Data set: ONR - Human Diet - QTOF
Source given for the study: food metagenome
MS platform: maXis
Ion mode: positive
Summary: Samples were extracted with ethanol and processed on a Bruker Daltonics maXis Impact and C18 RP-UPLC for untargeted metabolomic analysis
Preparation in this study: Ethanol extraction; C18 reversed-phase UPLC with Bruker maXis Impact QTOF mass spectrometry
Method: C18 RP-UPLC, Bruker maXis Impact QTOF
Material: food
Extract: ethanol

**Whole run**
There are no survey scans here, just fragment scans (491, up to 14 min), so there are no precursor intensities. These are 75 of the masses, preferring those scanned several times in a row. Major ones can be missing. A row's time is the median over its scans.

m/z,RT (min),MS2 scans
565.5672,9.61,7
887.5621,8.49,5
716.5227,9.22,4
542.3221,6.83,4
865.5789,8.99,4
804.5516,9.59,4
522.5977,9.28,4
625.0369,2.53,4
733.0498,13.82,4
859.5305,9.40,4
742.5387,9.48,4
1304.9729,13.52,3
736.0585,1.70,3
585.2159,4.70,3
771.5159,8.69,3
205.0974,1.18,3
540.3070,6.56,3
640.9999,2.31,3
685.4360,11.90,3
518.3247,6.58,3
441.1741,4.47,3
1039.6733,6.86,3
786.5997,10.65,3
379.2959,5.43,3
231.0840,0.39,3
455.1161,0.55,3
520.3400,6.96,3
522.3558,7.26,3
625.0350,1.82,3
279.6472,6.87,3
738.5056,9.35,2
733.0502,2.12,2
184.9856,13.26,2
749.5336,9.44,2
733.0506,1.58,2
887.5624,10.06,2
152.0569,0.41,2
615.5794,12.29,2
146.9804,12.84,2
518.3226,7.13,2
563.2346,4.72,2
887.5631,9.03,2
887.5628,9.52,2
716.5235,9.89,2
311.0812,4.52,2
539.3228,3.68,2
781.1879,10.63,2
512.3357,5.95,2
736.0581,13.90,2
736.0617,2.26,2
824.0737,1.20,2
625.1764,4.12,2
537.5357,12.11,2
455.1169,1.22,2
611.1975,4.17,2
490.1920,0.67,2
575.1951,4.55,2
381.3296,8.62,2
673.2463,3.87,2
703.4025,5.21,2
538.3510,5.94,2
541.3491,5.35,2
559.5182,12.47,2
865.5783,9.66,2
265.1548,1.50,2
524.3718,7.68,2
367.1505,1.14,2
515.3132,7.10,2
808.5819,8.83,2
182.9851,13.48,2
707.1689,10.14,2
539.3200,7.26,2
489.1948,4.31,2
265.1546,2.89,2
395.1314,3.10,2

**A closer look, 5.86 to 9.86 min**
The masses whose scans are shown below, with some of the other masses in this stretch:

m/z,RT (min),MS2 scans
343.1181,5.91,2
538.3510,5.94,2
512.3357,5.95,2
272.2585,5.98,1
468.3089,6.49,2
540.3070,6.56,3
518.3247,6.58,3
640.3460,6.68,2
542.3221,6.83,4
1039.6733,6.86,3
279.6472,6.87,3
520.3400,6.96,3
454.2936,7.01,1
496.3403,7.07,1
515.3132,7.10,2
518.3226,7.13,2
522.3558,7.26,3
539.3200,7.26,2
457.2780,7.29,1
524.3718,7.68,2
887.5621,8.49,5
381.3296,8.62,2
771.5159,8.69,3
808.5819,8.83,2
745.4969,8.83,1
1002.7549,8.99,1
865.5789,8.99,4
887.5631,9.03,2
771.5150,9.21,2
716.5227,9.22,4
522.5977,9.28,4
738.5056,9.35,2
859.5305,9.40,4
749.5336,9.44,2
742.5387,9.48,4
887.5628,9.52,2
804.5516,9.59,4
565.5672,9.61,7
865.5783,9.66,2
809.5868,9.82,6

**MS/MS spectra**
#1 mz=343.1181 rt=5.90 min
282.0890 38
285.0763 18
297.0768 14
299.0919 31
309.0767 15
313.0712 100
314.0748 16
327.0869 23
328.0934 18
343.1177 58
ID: Neutral formula C19H18O6 ([M+H]+); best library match Scutellarein tetramethyl ether, SMILES COc1ccc(-c2cc(=O)c3c(OC)c(OC)c(OC)cc3o2)cc1. Class: Flavonoids.
Peak formulas, by exact mass: 282.0890 C17H14O4+• | 285.0763 C16H13O5+ (loss of C3H6O) | 297.0768 C17H13O5+ (loss of C2H6O) | 299.0919 C17H15O5+ (loss of C2H4O) | 309.0767 C18H13O5+ | 313.0712 C17H13O6+ (loss of C2H6) | 327.0869 C18H15O6+ (loss of CH4) | 343.1177 precursor

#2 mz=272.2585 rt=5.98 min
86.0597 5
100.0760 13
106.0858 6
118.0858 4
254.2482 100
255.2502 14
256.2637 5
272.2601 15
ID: Ion C16H34NO2+, likely [M+H]+ of C16H33NO2; structure open. (p = 0.81).
Candidates for C16H33NO2 [M+H]+, with the chance of each: 0.11 CCCCCCCCCCCCN1CCOC(O)C1 (in silico) | 0.89 other
Peak formulas, by exact mass: 86.0597 C4H8NO+ | 100.0760 C5H10NO+ | 106.0858 C4H12NO2+ | 254.2482 C16H32NO+ (loss of H2O) | 272.2601 precursor

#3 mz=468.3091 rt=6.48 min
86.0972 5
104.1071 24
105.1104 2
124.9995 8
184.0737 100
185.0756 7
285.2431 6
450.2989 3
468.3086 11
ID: Level 3: LPC 14:0 | C22H46NO7P | [M+H]+.
Peak formulas, by exact mass: 86.0972 C5H12N+ | 104.1071 C5H14NO+ | 124.9995 C2H6O4P+ | 184.0737 C5H15NO4P+ | 285.2431 C17H33O3+ | 468.3086 precursor

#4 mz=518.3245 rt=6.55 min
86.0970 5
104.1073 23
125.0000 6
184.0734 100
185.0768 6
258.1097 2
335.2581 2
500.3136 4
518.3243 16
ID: lysophosphatidylcholine; LPC 18:3; C26H48NO7P; [M+H]+.
Peak formulas, by exact mass: 86.0970 C5H12N+ | 104.1073 C5H14NO+ | 125.0000 C2H6O4P+ | 184.0734 C5H15NO4P+ | 500.3136 C26H47NO6P+ (loss of H2O) | 518.3243 precursor

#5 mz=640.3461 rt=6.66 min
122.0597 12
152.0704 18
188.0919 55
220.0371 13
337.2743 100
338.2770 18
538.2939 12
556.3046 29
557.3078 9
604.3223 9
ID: Ion C29H55NO12P+, likely [M+H]+ of C29H54NO12P; structure open. (p = 0.98). Class: Glycerophospholipids.
Candidates for C29H54NO12P [M+H]+, with the chance of each: 0.44 CCCCCC=CCC=CCCCCCCCC(=O)OCC(O)COP(=O)(O)OCCNCC1(O)OCC(O)C(O)C1O | 0.27 CCCCCC=CCC=CCCCCCCCC(=O)OC(CO)COP(=O)(O)OCCNCC1(O)OCC(O)C(O)C1O | 0.06 Hexosyl LPE 18:2, CCCCCC=CCC=CCCCCCCCC(=O)OC(CO)COP(=O)(O)OCCNC1OC(CO)C(O)C(O)C1O | 0.23 other
Peak formulas, by exact mass: 122.0597 C7H8NO+ | 152.0704 C8H10NO2+ | 188.0919 C8H14NO4+ | 220.0371 C7H11NO5P+ | 337.2743 C21H37O3+ | 538.2939 C28H45NO7P+ | 556.3046 C28H47NO8P+

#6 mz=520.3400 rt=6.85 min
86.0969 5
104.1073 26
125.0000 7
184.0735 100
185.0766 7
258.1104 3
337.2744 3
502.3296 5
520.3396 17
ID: Lipid: LPC 18:2 (C26H50NO7P, [M+H]+). Double-bond position and branching are not determined.
Peak formulas, by exact mass: 86.0969 C5H12N+ | 104.1073 C5H14NO+ | 125.0000 C2H6O4P+ | 184.0735 C5H15NO4P+ | 502.3296 C26H49NO6P+ (loss of H2O) | 520.3396 precursor

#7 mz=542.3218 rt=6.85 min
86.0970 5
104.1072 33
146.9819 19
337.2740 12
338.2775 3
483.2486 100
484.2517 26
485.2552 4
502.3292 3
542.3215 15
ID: Ion C26H50NNaO7P+, likely [M+Na]+ of C26H50NO7P; structure open. (p = 0.99). Class: Glycerophospholipids.
Peak formulas, by exact mass: 86.0970 C5H12N+ | 104.1072 C5H14NO+ | 146.9819 C2H5NaO4P+ | 337.2740 C21H37O3+ | 483.2486 C23H41NaO7P+ (loss of C3H9N) | 542.3215 precursor

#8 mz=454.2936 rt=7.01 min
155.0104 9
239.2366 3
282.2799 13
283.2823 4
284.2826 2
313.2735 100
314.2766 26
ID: [M+H]+ of LPE 16:0, C21H44NO7P (rule-based lipid annotation).
Peak formulas, by exact mass: 155.0104 C3H8O5P+ | 282.2799 C18H36NO+ | 313.2735 C19H37O3+

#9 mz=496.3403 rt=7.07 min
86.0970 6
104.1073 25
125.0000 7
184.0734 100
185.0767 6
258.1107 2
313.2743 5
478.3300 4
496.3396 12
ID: LPC 16:0, C24H50NO7P, [M+H]+; lysophosphatidylcholine by its class-specific fragments.
Peak formulas, by exact mass: 86.0970 C5H12N+ | 104.1073 C5H14NO+ | 125.0000 C2H6O4P+ | 184.0734 C5H15NO4P+ | 313.2743 C19H37O3+ | 478.3300 C24H49NO6P+ (loss of H2O) | 496.3396 precursor

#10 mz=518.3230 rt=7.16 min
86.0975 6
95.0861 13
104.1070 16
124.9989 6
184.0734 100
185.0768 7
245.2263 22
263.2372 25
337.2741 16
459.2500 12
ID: Comes out with scan 9, and together they fit one molecule, C24H50NO7P, as [M+H]+ there and [M+Na]+ here. Going by this scan only: Tentatively the lipid LPC 18:3 (C26H48NO7P, [M+H]+). (p = 0.60).
Peak formulas, by exact mass: 86.0975 C5H12N+ | 95.0861 C7H11+ | 104.1070 C5H14NO+ | 184.0734 C5H15NO4P+ | 245.2263 C18H29+ | 263.2372 C18H31O+ | 337.2741 C21H37O3+ | 459.2500 C23H40O7P+ (loss of C3H9N)

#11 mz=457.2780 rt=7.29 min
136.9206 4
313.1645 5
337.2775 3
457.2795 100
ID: Composition C22H42NaO8+; not identified further. This ion alone may not settle the call.

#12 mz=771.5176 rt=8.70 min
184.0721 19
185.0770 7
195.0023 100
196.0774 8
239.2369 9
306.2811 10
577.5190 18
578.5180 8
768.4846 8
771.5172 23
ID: Ion C40H77NaO10P+, likely [M+Na]+ of C40H77O10P; structure open. (p = 0.84). Class: Glycerophospholipids.
Peak formulas, by exact mass: 195.0023 C3H9NaO6P+ | 239.2369 C16H31O+ | 771.5172 precursor

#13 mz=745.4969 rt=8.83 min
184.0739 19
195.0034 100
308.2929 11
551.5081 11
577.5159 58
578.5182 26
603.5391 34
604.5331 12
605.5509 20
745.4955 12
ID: Best ion formula, uncertain: C38H75NaO10P+.
Peak formulas, by exact mass: 195.0034 C3H9NaO6P+ | 577.5159 C35H70NaO4+ | 605.5509 C37H74NaO4+ | 745.4955 precursor

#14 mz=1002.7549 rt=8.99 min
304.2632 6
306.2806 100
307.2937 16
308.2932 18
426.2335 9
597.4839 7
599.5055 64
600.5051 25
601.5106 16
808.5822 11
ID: Ion C59H105NO9P+, likely [M+H]+ of C59H104NO9P; structure open. (p = 0.90). Class: Glycerophospholipids.
Peak formulas, by exact mass: 304.2632 C20H34NO+ | 306.2806 C20H36NO+ | 599.5055 C39H67O4+

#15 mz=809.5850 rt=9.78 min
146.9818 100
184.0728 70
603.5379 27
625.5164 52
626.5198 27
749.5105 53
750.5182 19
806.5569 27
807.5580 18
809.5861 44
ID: Best ion formula, uncertain: C45H82N2O8P+. This ion alone may not settle the call.

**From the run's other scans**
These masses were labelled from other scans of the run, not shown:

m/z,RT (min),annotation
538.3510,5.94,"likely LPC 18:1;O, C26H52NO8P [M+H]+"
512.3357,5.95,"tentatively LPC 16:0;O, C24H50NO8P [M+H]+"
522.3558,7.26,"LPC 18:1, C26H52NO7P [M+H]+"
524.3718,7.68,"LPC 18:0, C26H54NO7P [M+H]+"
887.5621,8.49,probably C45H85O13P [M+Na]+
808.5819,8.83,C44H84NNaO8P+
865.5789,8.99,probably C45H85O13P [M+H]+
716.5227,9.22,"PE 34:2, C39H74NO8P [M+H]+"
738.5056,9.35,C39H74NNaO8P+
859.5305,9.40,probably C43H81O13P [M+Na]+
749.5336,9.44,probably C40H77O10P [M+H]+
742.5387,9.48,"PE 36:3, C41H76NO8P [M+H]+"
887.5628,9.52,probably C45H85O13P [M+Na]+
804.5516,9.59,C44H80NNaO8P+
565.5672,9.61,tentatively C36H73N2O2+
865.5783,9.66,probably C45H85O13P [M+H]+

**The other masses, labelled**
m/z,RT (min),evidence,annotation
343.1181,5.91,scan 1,"putatively Scutellarein tetramethyl ether, C19H18O6 [M+H]+"
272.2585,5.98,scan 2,probably C16H33NO2 [M+H]+
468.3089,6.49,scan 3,"LPC 14:0, C22H46NO7P [M+H]+"
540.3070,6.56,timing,probably [M+Na]+ of the molecule that gives 518.3247 (LPC 18:3)
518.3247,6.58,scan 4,"LPC 18:3, C26H48NO7P [M+H]+"
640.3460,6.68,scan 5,probably C29H54NO12P [M+H]+
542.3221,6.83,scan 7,probably C26H50NO7P [M+Na]+
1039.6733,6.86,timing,probably [2M+H]+ of the molecule that gives 542.3221 (C26H50NO7P)
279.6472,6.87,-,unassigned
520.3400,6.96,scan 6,"LPC 18:2, C26H50NO7P [M+H]+"
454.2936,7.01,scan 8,"LPE 16:0, C21H44NO7P [M+H]+"
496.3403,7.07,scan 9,"LPC 16:0, C24H50NO7P [M+H]+"
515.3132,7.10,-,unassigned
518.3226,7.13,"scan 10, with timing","tentatively LPC 18:3, C26H48NO7P [M+H]+, though it may just be [M+Na]+ of the molecule that gives 496.3403 (LPC 16:0)"
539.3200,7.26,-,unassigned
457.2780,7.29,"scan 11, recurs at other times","probably C22H42NaO8+ (perhaps background, or a peak's tail)"
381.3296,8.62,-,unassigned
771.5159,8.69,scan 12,probably C40H77O10P [M+Na]+
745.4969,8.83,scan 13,tentatively C38H75NaO10P+
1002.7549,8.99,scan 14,probably C59H104NO9P [M+H]+
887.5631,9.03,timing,probably [M+Na]+ of the molecule that gives 865.5789 (C45H85O13P)
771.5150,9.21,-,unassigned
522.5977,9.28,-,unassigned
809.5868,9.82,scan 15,tentatively C45H82N2O8P+

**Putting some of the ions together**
- At 6.58 min, 2 masses probably come from one molecule, LPC 18:3 (C26H48NO7P): 518.3247 [M+H]+ and 540.3070 [M+Na]+.
- At 6.83 min, 2 masses probably come from one molecule, C26H50NO7P: 542.3221 [M+Na]+ and 1039.6733 [2M+H]+.
- At 8.99 min, 2 masses probably come from one molecule, C45H85O13P: 865.5789 [M+H]+ and 887.5631 [M+Na]+.